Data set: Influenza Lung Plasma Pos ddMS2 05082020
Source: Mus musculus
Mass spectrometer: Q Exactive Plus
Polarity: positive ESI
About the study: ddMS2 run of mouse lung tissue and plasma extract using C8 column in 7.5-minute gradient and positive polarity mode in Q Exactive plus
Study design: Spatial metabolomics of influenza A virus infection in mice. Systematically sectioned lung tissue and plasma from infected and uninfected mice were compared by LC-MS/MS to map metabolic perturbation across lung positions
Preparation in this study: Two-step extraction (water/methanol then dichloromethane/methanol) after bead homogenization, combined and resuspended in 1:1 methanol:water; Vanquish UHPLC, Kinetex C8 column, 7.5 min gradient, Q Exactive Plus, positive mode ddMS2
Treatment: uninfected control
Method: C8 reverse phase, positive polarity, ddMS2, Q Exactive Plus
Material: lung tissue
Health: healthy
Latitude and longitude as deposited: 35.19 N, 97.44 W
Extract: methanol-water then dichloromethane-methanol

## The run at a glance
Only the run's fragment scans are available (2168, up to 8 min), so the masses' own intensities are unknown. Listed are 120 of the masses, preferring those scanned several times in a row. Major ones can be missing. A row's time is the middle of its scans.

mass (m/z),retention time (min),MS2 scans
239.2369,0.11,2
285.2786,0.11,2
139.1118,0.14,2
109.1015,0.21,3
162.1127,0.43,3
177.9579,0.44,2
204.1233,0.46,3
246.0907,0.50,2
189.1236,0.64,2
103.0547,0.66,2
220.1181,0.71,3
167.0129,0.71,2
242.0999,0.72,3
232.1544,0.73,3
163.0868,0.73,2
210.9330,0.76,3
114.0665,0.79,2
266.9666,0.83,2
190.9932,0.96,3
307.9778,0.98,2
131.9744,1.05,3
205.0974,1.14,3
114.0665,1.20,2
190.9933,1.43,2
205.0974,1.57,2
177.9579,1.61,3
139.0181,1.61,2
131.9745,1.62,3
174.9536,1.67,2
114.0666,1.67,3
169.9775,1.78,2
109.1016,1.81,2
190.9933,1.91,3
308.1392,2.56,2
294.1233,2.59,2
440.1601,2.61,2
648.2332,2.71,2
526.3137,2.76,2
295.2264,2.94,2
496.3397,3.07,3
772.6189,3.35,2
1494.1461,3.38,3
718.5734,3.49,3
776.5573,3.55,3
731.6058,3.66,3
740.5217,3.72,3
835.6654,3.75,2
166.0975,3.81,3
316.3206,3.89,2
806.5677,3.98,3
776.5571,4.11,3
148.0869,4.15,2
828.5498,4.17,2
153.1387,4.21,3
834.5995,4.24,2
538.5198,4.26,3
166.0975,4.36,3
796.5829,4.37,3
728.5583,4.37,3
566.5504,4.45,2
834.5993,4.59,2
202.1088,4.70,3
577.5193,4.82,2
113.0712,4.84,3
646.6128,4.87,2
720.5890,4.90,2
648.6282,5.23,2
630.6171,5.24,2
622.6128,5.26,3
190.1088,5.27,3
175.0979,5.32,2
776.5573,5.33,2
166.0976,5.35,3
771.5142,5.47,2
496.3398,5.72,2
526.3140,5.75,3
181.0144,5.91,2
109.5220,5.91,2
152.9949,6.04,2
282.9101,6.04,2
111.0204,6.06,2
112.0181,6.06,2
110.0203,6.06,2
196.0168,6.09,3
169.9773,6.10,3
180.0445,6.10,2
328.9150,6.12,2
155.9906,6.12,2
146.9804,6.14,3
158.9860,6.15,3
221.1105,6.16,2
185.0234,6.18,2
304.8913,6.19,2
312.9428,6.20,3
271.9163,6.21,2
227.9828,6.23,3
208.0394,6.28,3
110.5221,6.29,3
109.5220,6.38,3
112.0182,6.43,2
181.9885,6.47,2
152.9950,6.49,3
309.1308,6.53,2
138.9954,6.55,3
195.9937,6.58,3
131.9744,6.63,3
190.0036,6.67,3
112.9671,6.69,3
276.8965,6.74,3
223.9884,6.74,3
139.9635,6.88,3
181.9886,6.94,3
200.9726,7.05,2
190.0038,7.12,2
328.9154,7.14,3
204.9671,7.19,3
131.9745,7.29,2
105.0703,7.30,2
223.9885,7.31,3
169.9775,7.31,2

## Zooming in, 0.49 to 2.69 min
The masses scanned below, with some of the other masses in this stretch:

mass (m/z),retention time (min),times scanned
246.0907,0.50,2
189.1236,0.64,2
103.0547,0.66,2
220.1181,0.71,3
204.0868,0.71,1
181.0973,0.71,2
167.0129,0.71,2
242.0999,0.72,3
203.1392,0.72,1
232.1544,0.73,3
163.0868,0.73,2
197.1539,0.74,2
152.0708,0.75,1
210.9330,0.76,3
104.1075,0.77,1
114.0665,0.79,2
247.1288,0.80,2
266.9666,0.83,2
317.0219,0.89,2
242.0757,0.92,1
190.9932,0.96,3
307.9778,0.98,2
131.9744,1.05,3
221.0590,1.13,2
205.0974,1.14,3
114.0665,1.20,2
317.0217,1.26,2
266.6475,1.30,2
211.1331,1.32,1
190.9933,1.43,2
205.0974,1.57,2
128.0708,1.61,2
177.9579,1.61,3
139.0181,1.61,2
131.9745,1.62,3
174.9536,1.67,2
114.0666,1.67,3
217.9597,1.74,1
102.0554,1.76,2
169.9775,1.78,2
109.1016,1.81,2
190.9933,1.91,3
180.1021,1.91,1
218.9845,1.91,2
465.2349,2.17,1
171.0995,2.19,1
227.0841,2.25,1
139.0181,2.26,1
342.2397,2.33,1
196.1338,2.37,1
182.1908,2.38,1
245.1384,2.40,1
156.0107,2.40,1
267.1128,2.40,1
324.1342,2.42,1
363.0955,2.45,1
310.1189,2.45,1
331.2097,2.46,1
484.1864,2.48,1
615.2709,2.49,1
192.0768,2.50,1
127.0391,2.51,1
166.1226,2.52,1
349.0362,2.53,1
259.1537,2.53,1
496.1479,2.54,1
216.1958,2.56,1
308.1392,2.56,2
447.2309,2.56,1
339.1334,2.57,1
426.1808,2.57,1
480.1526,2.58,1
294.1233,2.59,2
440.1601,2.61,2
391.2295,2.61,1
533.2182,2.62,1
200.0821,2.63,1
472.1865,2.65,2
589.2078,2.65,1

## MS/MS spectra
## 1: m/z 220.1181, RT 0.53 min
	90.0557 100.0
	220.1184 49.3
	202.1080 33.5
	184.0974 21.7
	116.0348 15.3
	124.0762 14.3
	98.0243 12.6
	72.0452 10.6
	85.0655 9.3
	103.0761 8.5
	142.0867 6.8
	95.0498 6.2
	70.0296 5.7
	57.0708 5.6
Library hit: pantothenic acid; C9H17NO5; [M+H]+; CC(C)(CO)C(O)C(=O)NCCC(=O)O. Belongs to Organic oxygen compounds > Organooxygen compounds.
Peak formulas, by exact mass: m/z 220.1184 precursor; m/z 202.1080 C9H16NO4+ (H2O lost); m/z 184.0974 C9H14NO3+ (2 H2O lost); m/z 142.0867 C7H12NO2+ (C2H6O3 lost); m/z 124.0762 C7H10NO+; m/z 116.0348 C4H6NO3+ (C5H12O2 lost); m/z 103.0761 C5H11O2+ (C4H7NO3 lost); m/z 98.0243 C4H4NO2+; m/z 95.0498 C6H7O+; m/z 90.0557 C3H8NO2+ (C6H10O3 lost); m/z 85.0655 C5H9O+ (C4H9NO4 lost); m/z 72.0452 C3H6NO+ (C6H12O4 lost); m/z 70.0296 C3H4NO+ (C6H14O4 lost); m/z 57.0708 C4H9+ (C5H9NO5 lost)

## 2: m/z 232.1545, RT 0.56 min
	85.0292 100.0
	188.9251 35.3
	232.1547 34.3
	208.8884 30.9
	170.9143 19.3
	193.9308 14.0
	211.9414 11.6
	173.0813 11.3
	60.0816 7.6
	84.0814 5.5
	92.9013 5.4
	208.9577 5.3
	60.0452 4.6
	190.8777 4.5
Level 3: CAR 4:0 | C11H21NO4 | [M+H]+.
Peak formulas, by exact mass: m/z 232.1547 precursor; m/z 173.0813 C8H13O4+ (C3H9N lost); m/z 85.0292 C4H5O2+ (C7H17NO2 lost); m/z 84.0814 C5H10N+ (C6H12O4 lost); m/z 60.0816 C3H10N+ (C8H12O4 lost); m/z 60.0452 C2H6NO+ (C9H16O3 lost)

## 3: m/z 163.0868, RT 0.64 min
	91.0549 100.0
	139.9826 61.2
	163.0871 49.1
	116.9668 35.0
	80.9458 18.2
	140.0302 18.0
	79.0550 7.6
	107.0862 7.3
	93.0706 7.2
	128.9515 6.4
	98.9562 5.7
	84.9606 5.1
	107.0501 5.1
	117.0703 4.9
Ion formula probably C9H11N2O+. The call may need more than this one scan.

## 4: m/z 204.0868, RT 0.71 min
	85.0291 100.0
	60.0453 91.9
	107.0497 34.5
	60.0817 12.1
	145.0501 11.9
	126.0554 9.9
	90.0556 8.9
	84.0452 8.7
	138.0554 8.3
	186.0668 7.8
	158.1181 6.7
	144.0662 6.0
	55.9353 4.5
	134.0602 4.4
Ion formula C8H14NO5+; adduct and structure open. Confidence 0.99.
Peak formulas, by exact mass: m/z 145.0501 C6H9O4+ (C2H5NO lost); m/z 144.0662 C6H10NO3+ (C2H4O2 lost); m/z 138.0554 C7H8NO2+; m/z 126.0554 C6H8NO2+ (C2H6O3 lost); m/z 107.0497 C7H7O+; m/z 90.0556 C3H8NO2+ (C5H6O3 lost); m/z 85.0291 C4H5O2+ (C4H9NO3 lost); m/z 84.0452 C4H6NO+ (C4H8O4 lost); m/z 60.0817 C3H10N+ (C5H4O5 lost); m/z 60.0453 C2H6NO+ (C6H8O4 lost)

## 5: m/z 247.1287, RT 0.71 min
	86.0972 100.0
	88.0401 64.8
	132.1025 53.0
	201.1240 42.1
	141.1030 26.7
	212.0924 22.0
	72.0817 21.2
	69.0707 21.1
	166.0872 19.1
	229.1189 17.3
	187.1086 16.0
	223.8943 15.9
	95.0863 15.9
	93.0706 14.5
[M+H]+ of C10H18N2O5. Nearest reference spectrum aspartylleucine, CC(C)CC(NC(=O)C(N)CC(=O)O)C(=O)O; the fit is partial, so an isomer is as likely.
Peak formulas, by exact mass: m/z 229.1189 C10H17N2O4+ (H2O lost); m/z 212.0924 C10H14NO4+ (H2O + NH3 lost); m/z 201.1240 C9H17N2O3+ (CH2O2 lost); m/z 187.1086 C8H15N2O3+ (C2H4O2 lost); m/z 166.0872 C9H12NO2+; m/z 141.1030 C7H13N2O+ (C3H6O4 lost); m/z 132.1025 C6H14NO2+ (C4H5NO3 lost); m/z 88.0401 C3H6NO2+ (C7H13NO3 lost); m/z 86.0972 C5H12N+ (C5H7NO5 lost); m/z 72.0817 C4H10N+ (C6H9NO5 lost); m/z 69.0707 C5H9+ (C5H10N2O5 lost)

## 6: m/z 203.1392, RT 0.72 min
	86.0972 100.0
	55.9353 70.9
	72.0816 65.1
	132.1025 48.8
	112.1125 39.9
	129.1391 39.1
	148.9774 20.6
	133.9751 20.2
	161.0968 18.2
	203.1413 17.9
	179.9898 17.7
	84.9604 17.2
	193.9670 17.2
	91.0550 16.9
Ion formula probably C9H19N2O3+. Confidence 0.84. Class: Carboxylic acids and derivatives.
Peak formulas, by exact mass: m/z 203.1413 precursor; m/z 132.1025 C6H14NO2+ (C3H5NO lost); m/z 129.1391 C7H17N2+ (C2H2O3 lost); m/z 112.1125 C7H14N+ (C2H5NO3 lost); m/z 91.0550 C7H7+; m/z 86.0972 C5H12N+ (C4H7NO3 lost); m/z 72.0816 C4H10N+ (C5H9NO3 lost)
Structure candidates for C9H18N2O3 [M+H]+, most likely first: Ala-Leu, CC(C)CC(NC(=O)C(C)N)C(=O)O, p=11%; Ala-Ile, CCC(C)C(NC(=O)C(C)N)C(=O)O, p=9%; Leu-ala, CC(C)CC(N)C(=O)NC(C)C(=O)O, p=5%; something else, p=75%

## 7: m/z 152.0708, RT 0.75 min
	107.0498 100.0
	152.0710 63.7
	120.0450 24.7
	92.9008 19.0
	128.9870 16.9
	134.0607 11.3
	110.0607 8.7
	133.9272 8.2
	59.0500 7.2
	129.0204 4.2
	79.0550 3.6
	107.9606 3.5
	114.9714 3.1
Ion formula C8H10NO2+; adduct and structure open. Confidence 1.00.
Peak formulas, by exact mass: m/z 152.0710 precursor; m/z 134.0607 C8H8NO+ (H2O lost); m/z 120.0450 C7H6NO+ (CH4O lost); m/z 110.0607 C6H8NO+ (C2H2O lost); m/z 107.0498 C7H7O+ (CH3NO lost); m/z 59.0500 C3H7O+ (C5H3NO lost)

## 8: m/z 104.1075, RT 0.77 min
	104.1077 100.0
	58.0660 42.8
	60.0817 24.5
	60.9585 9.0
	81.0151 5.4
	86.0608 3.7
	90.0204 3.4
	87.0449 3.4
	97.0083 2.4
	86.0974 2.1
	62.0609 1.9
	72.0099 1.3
Ion formula C5H14NO+; adduct and structure open. Confidence 0.98. Class: Organonitrogen compounds.
Peak formulas, by exact mass: m/z 104.1077 precursor; m/z 86.0974 C5H12N+ (H2O lost); m/z 62.0609 C2H8NO+ (C3H6 lost); m/z 60.0817 C3H10N+ (C2H4O lost); m/z 58.0660 C3H8N+ (C2H6O lost)

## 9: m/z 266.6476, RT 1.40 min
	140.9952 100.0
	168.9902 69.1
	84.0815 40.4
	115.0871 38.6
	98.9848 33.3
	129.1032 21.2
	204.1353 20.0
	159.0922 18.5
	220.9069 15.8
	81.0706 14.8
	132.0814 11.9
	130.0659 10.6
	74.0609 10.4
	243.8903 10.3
No confident formula. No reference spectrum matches.

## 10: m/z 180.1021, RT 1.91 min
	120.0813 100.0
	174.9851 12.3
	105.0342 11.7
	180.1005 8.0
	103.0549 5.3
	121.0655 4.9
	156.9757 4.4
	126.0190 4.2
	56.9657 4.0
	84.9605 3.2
Likely formula C10H13NO2 ([M+H]+, ion C10H14NO2+). Confidence 0.95.
Peak formulas, by exact mass: m/z 121.0655 C8H9O+ (C2H5NO lost); m/z 120.0813 C8H10N+ (C2H4O2 lost); m/z 105.0342 C7H5O+ (C3H9NO lost); m/z 103.0549 C8H7+ (C2H7NO2 lost)
Structure candidates for C10H13NO2 [M+H]+, most likely first: Methyl l-phenylalaninate, COC(=O)C(N)Cc1ccccc1, p=27%; something else, p=73%

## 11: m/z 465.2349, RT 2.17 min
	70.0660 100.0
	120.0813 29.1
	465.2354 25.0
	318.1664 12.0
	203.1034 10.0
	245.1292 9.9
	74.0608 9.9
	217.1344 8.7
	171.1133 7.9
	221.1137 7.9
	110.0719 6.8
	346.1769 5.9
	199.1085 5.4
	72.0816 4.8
Likely formula C22H32N4O7 ([M+H]+, ion C22H33N4O7+). Confidence 0.99. Class: Polypeptides.
Peak formulas, by exact mass: m/z 465.2354 precursor; m/z 346.1769 C18H24N3O4+ (C4H9NO3 lost); m/z 318.1664 C13H24N3O6+ (C9H9NO lost); m/z 245.1292 C14H17N2O2+; m/z 221.1137 C8H17N2O5+; m/z 217.1344 C13H17N2O+; m/z 203.1034 C8H15N2O4+; m/z 199.1085 C9H15N2O3+; m/z 171.1133 C8H15N2O2+; m/z 120.0813 C8H10N+; m/z 110.0719 C5H8N3+; m/z 74.0608 C3H8NO+; m/z 72.0816 C4H10N+; m/z 70.0660 C4H8N+
Structure candidates for C22H32N4O7 [M+H]+, most likely first: CC(O)C(NC(=O)C(NC(=O)C1CCCN1C(=O)C(N)Cc1ccccc1)C(C)O)C(=O)O (in silico), p=20%; something else, p=80%

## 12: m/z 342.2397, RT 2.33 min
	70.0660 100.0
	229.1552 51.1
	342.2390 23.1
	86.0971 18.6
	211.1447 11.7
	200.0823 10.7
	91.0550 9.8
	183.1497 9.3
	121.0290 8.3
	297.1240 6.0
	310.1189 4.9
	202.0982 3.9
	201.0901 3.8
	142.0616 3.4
Level 3: C17H31N3O4 | [M+H]+ | diprotin A or isomer | CCC(C)C(N)C(=O)N1CCCC1C(=O)NC(C(=O)O)C(C)CC.
Peak formulas, by exact mass: m/z 342.2390 precursor; m/z 229.1552 C11H21N2O3+ (C6H11NO lost); m/z 211.1447 C11H19N2O2+ (C6H13NO2 lost); m/z 183.1497 C10H19N2O+ (C7H13NO3 lost); m/z 86.0971 C5H12N+; m/z 70.0660 C4H8N+

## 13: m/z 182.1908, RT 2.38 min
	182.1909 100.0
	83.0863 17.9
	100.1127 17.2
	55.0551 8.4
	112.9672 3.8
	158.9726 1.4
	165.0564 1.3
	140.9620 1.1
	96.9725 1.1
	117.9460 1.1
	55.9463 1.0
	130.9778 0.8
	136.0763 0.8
Ion formula C12H24N+; adduct and structure open. Confidence 1.00. Class: Organonitrogen compounds.
Peak formulas, by exact mass: m/z 182.1909 precursor; m/z 100.1127 C6H14N+ (C6H10 lost); m/z 83.0863 C6H11+ (C6H13N lost); m/z 55.0551 C4H7+ (C8H17N lost)

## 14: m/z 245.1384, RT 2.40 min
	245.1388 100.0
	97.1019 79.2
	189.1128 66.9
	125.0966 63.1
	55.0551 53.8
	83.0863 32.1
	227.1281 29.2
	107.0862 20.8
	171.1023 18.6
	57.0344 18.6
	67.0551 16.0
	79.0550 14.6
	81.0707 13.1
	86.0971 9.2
Ion C12H21O5+; neutral C12H20O5, RDBE 3; structure open.
Peak formulas, by exact mass: m/z 245.1388 precursor; m/z 189.1128 C9H17O4+ (C3H4O lost); m/z 171.1023 C9H15O3+ (C3H6O2 lost); m/z 125.0966 C8H13O+ (C4H8O4 lost); m/z 107.0862 C8H11+ (C4H10O5 lost); m/z 97.1019 C7H13+ (C5H8O5 lost); m/z 83.0863 C6H11+ (C6H10O5 lost); m/z 81.0707 C6H9+ (C6H12O5 lost); m/z 79.0550 C6H7+ (C6H14O5 lost); m/z 67.0551 C5H7+ (C7H14O5 lost); m/z 57.0344 C3H5O+ (C9H16O4 lost); m/z 55.0551 C4H7+ (C8H14O5 lost)

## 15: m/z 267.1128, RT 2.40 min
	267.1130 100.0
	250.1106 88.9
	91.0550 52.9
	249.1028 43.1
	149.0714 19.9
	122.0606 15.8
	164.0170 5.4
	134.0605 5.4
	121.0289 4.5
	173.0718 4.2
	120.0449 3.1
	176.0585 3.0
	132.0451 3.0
Likely formula C16H14N2O2 ([M+H]+, ion C16H15N2O2+). Confidence 0.77.
Peak formulas, by exact mass: m/z 267.1130 precursor; m/z 250.1106 C16H14N2O+•; m/z 249.1028 C16H13N2O+ (H2O lost); m/z 173.0718 C10H9N2O+ (C6H6O lost); m/z 149.0714 C8H9N2O+ (C8H6O lost); m/z 134.0605 C8H8NO+ (C8H7NO lost); m/z 122.0606 C7H8NO+ (C9H7NO lost); m/z 121.0289 C7H5O2+ (C9H10N2 lost); m/z 91.0550 C7H7+ (C9H8N2O2 lost)

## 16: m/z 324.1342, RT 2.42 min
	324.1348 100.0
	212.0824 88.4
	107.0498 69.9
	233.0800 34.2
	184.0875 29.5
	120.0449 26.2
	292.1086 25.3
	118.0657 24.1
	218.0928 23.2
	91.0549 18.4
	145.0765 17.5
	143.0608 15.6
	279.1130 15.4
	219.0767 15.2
Ion formula C18H18N3O3+; adduct and structure open. Confidence 0.97.
Peak formulas, by exact mass: m/z 324.1348 precursor; m/z 292.1086 C17H14N3O2+ (CH4O lost); m/z 233.0800 C11H11N3O3+•; m/z 219.0767 C11H11N2O3+ (C7H7N lost); m/z 218.0928 C11H12N3O2+ (C7H6O lost); m/z 212.0824 C12H10N3O+ (C6H8O2 lost); m/z 184.0875 C11H10N3+ (C7H8O3 lost); m/z 145.0765 C9H9N2+ (C9H9NO3 lost); m/z 143.0608 C9H7N2+ (C9H11NO3 lost); m/z 120.0449 C7H6NO+; m/z 118.0657 C8H8N+; m/z 107.0498 C7H7O+; m/z 91.0549 C7H7+

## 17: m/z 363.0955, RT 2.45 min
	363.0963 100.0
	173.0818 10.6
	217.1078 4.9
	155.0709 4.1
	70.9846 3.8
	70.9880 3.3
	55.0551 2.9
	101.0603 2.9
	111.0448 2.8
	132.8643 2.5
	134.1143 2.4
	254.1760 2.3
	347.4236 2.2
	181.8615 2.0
Ion formula probably C18H16N2NaO5+. Another ion of the same compound would help confirm this.

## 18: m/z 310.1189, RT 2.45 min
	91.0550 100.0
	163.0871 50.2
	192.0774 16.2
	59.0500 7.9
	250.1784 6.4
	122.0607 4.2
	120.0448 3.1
Ion formula probably C17H16N3O3+. Confidence 0.70.
Peak formulas, by exact mass: m/z 192.0774 C9H10N3O2+ (C8H6O lost); m/z 163.0871 C9H11N2O+ (C8H5NO2 lost); m/z 122.0607 C7H8NO+ (C10H8N2O2 lost); m/z 91.0550 C7H7+; m/z 59.0500 C3H7O+

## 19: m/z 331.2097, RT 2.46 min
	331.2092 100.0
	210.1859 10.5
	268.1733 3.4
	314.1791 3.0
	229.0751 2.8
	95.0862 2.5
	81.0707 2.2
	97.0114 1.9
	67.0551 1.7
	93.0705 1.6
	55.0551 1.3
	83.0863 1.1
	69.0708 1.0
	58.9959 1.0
Ion formula probably C15H32NaO6+. Another ion of the same compound would help confirm this.

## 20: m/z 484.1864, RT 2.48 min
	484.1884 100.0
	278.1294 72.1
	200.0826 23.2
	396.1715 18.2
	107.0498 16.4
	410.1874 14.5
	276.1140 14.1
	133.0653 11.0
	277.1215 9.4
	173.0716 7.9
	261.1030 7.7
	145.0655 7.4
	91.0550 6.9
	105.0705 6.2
Likely formula C28H25N3O5 ([M+H]+, ion C28H26N3O5+). Confidence 0.81.
Peak formulas, by exact mass: m/z 484.1884 precursor; m/z 410.1874 C26H24N3O2+ (C2H2O3 lost); m/z 396.1715 C25H22N3O2+ (C3H4O3 lost); m/z 278.1294 C17H16N3O+; m/z 277.1215 C17H15N3O+•; m/z 276.1140 C17H14N3O+; m/z 261.1030 C17H13N2O+; m/z 200.0826 C11H10N3O+; m/z 173.0716 C10H9N2O+; m/z 145.0655 C10H9O+; m/z 133.0653 C9H9O+; m/z 107.0498 C7H7O+; m/z 105.0705 C8H9+; m/z 91.0550 C7H7+

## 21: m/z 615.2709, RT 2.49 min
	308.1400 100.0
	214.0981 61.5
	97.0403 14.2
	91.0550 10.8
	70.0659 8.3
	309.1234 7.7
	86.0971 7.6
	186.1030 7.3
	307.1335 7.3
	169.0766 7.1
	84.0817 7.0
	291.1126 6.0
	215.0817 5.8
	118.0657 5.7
The ion at 308.1400 would be the monomer if this is a proton-bound dimer. Fragments with one fitting formula: 118.0657 C8H8N+, 97.0403 C4H5N2O+, 91.0550 C7H7+, 86.0971 C5H12N+, 84.0817 C5H10N+, 70.0659 C4H8N+. No confident formula. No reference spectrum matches.

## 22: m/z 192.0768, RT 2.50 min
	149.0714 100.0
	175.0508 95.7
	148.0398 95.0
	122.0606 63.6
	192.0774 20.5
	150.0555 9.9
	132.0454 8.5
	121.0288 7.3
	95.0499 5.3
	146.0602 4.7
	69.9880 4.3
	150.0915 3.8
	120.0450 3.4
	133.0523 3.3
Ion formula probably C9H10N3O2+. Confidence 0.77.
Peak formulas, by exact mass: m/z 192.0774 precursor; m/z 175.0508 C9H7N2O2+ (NH3 lost); m/z 150.0555 C8H8NO2+ (CH2N2 lost); m/z 149.0714 C8H9N2O+ (HNCO lost); m/z 148.0398 C8H6NO2+ (CH4N2 lost); m/z 132.0454 C8H6NO+ (CH4N2O lost); m/z 122.0606 C7H8NO+ (C2H2N2O lost); m/z 121.0288 C7H5O2+ (C2H5N3 lost); m/z 95.0499 C6H7O+ (C3H3N3O lost)

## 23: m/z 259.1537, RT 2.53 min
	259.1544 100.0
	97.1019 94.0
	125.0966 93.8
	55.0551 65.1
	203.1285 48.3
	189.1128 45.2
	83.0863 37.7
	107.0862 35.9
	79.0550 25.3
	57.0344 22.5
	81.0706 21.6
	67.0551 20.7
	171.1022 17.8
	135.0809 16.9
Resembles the [M+H]+ spectrum of Diethyl 2-methyl-3-oxosuccinate (CCOC(=O)C(=O)C(C)C(=O)OCC, m/z 203.0914); the precursor differs by +C4H8. Ion C13H23O5+, neutral C13H22O5. The scaffold is a hypothesis.
Peak formulas, by exact mass: m/z 259.1544 precursor; m/z 203.1285 C10H19O4+ (C3H4O lost); m/z 135.0809 C9H11O+; m/z 125.0966 C8H13O+ (C5H10O4 lost); m/z 107.0862 C8H11+ (C5H12O5 lost); m/z 97.1019 C7H13+ (C6H10O5 lost); m/z 83.0863 C6H11+ (C7H12O5 lost); m/z 81.0706 C6H9+ (C7H14O5 lost); m/z 79.0550 C6H7+ (C7H16O5 lost); m/z 67.0551 C5H7+ (C8H16O5 lost); m/z 57.0344 C3H5O+; m/z 55.0551 C4H7+

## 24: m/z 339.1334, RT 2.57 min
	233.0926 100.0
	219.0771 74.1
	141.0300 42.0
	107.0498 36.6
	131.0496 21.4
Likely formula C19H18N2O4 ([M+H]+, ion C19H19N2O4+). Confidence 0.72.
Peak formulas, by exact mass: m/z 233.0926 C12H13N2O3+ (C7H6O lost); m/z 219.0771 C11H11N2O3+ (C8H8O lost); m/z 141.0300 C5H5N2O3+ (C14H14O lost); m/z 131.0496 C9H7O+; m/z 107.0498 C7H7O+

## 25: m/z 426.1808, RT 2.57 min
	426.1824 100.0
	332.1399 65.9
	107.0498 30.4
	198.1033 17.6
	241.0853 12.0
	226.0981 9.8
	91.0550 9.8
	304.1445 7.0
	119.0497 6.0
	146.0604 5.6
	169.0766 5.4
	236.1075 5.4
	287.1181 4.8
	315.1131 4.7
Likely formula C26H23N3O3 ([M+H]+, ion C26H24N3O3+). Confidence 0.96.
Peak formulas, by exact mass: m/z 426.1824 precursor; m/z 332.1399 C20H18N3O2+ (C6H6O lost); m/z 241.0853 C13H11N3O2+•; m/z 236.1075 C16H14NO+ (C10H10N2O2 lost); m/z 226.0981 C13H12N3O+; m/z 198.1033 C12H12N3+; m/z 169.0766 C11H9N2+; m/z 146.0604 C9H8NO+; m/z 119.0497 C8H7O+; m/z 107.0498 C7H7O+; m/z 91.0550 C7H7+
Structure candidates for C26H23N3O3 [M+H]+, most likely first: Oc1ccc(Cc2nc3n(c2O)CC(c2ccc(O)cc2)N=C3Cc2ccccc2)cc1, p=47%; something else, p=53%

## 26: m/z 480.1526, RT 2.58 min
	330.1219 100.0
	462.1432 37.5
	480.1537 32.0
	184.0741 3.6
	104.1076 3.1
Ion formula probably C26H23N3NaO5+. Another ion of the same compound would help confirm this. Confidence 0.54.
Peak formulas, by exact mass: m/z 480.1537 precursor; m/z 462.1432 C26H21N3NaO4+ (H2O lost); m/z 330.1219 C18H17N3NaO2+ (C8H6O3 lost)

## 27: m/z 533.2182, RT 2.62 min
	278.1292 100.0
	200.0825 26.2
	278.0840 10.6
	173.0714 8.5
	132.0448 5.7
Candidate ion formulas, none certain: C32H29N4O4+ 0.09. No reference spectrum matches.

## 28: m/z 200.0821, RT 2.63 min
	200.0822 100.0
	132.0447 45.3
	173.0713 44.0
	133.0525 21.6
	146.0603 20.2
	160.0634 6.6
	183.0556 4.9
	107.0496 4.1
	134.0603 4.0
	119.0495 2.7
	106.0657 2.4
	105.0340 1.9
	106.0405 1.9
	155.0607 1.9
Ion formula C11H10N3O+; adduct and structure open. Confidence 0.99.
Peak formulas, by exact mass: m/z 200.0822 precursor; m/z 183.0556 C11H7N2O+ (NH3 lost); m/z 173.0713 C10H9N2O+ (HCN lost); m/z 160.0634 C9H8N2O+•; m/z 155.0607 C10H7N2+ (CH3NO lost); m/z 146.0603 C9H8NO+ (C2H2N2 lost); m/z 134.0603 C8H8NO+ (C3H2N2 lost); m/z 133.0525 C8H7NO+•; m/z 132.0447 C8H6NO+ (C3H4N2 lost); m/z 119.0495 C8H7O+ (C3H3N3 lost); m/z 107.0496 C7H7O+ (C4H3N3 lost); m/z 106.0657 C7H8N+ (C4H2N2O lost); m/z 106.0405 C5H4N3+ (C6H6O lost); m/z 105.0340 C7H5O+ (C4H5N3 lost)

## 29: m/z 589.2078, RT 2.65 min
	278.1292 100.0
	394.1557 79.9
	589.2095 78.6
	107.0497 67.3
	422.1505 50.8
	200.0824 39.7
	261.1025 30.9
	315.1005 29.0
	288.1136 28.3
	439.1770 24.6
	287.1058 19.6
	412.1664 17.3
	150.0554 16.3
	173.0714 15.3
Fragments with one fitting formula: 107.0497 C7H7O+. No confident formula. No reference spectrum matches.

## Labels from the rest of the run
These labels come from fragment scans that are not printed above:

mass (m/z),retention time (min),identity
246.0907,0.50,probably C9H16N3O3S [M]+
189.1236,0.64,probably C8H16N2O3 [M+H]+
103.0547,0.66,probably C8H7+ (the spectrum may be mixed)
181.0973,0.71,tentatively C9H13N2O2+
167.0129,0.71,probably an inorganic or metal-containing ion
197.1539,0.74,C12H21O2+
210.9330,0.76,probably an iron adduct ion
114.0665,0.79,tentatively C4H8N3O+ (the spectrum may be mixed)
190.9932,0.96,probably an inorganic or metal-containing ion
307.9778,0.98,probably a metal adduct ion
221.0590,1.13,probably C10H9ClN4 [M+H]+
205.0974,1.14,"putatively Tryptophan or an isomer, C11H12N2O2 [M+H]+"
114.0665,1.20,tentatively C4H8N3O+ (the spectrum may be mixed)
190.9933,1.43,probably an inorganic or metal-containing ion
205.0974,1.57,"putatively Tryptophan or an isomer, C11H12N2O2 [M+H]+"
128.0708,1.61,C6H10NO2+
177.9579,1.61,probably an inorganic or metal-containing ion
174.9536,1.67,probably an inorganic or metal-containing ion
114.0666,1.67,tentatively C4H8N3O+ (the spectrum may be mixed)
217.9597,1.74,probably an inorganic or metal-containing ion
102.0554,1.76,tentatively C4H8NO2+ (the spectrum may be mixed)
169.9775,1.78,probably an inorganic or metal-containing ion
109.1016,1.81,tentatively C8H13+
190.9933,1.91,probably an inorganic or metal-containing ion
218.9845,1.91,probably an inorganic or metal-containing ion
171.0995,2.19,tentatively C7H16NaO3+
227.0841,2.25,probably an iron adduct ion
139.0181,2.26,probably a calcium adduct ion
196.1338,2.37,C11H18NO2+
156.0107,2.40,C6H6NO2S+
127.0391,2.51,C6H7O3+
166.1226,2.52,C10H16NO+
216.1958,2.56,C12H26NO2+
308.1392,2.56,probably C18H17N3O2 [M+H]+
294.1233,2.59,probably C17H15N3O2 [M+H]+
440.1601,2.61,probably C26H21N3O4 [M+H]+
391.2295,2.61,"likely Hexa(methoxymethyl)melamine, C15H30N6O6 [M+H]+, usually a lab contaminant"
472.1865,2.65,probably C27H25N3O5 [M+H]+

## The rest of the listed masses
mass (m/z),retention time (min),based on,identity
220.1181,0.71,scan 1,"putatively pantothenic acid, C9H17NO5 [M+H]+"
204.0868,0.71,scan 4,C8H14NO5+
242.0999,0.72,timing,probably [M+Na]+ of the molecule that gives 220.1181 (putatively pantothenic acid)
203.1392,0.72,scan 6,tentatively C9H19N2O3+
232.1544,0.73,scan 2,"CAR 4:0, C11H21NO4 [M+H]+"
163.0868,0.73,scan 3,tentatively C9H11N2O+
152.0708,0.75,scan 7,C8H10NO2+
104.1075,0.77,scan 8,C5H14NO+
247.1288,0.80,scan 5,"tentatively aspartylleucine or an isomer, C10H18N2O5 [M+H]+"
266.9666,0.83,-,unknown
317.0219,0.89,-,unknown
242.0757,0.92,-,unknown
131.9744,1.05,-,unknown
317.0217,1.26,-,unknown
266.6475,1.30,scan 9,unknown
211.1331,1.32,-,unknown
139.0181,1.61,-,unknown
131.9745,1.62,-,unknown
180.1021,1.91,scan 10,probably C10H13NO2 [M+H]+
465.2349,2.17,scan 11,probably C22H32N4O7 [M+H]+
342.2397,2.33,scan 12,"tentatively diprotin A or an isomer, C17H31N3O4 [M+H]+"
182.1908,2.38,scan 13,C12H24N+
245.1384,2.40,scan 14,C12H21O5+
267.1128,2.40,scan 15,probably C16H14N2O2 [M+H]+
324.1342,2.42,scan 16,C18H18N3O3+
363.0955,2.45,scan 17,tentatively C18H16N2NaO5+
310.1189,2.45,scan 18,tentatively C17H16N3O3+
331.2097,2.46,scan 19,tentatively C15H32NaO6+
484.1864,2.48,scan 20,probably C28H25N3O5 [M+H]+
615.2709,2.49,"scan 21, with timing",probably [2M+H]+ of the molecule that gives 308.1392 (C18H17N3O2)
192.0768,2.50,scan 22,tentatively C9H10N3O2+
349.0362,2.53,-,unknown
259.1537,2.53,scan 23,probably C13H22O5 [M+H]+
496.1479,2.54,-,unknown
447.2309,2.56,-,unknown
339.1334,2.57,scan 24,probably C19H18N2O4 [M+H]+
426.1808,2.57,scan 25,probably C26H23N3O3 [M+H]+
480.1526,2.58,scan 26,tentatively C26H23N3NaO5+
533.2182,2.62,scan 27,unknown
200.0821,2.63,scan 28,C11H10N3O+
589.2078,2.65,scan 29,unknown

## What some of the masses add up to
- At 0.71 min, 2 masses probably come from one molecule, putatively pantothenic acid (C9H17NO5): 220.1181 [M+H]+ and 242.0999 [M+Na]+.
- At 2.56 min, 2 masses probably come from one molecule, C18H17N3O2: 308.1392 [M+H]+ and 615.2709 [2M+H]+.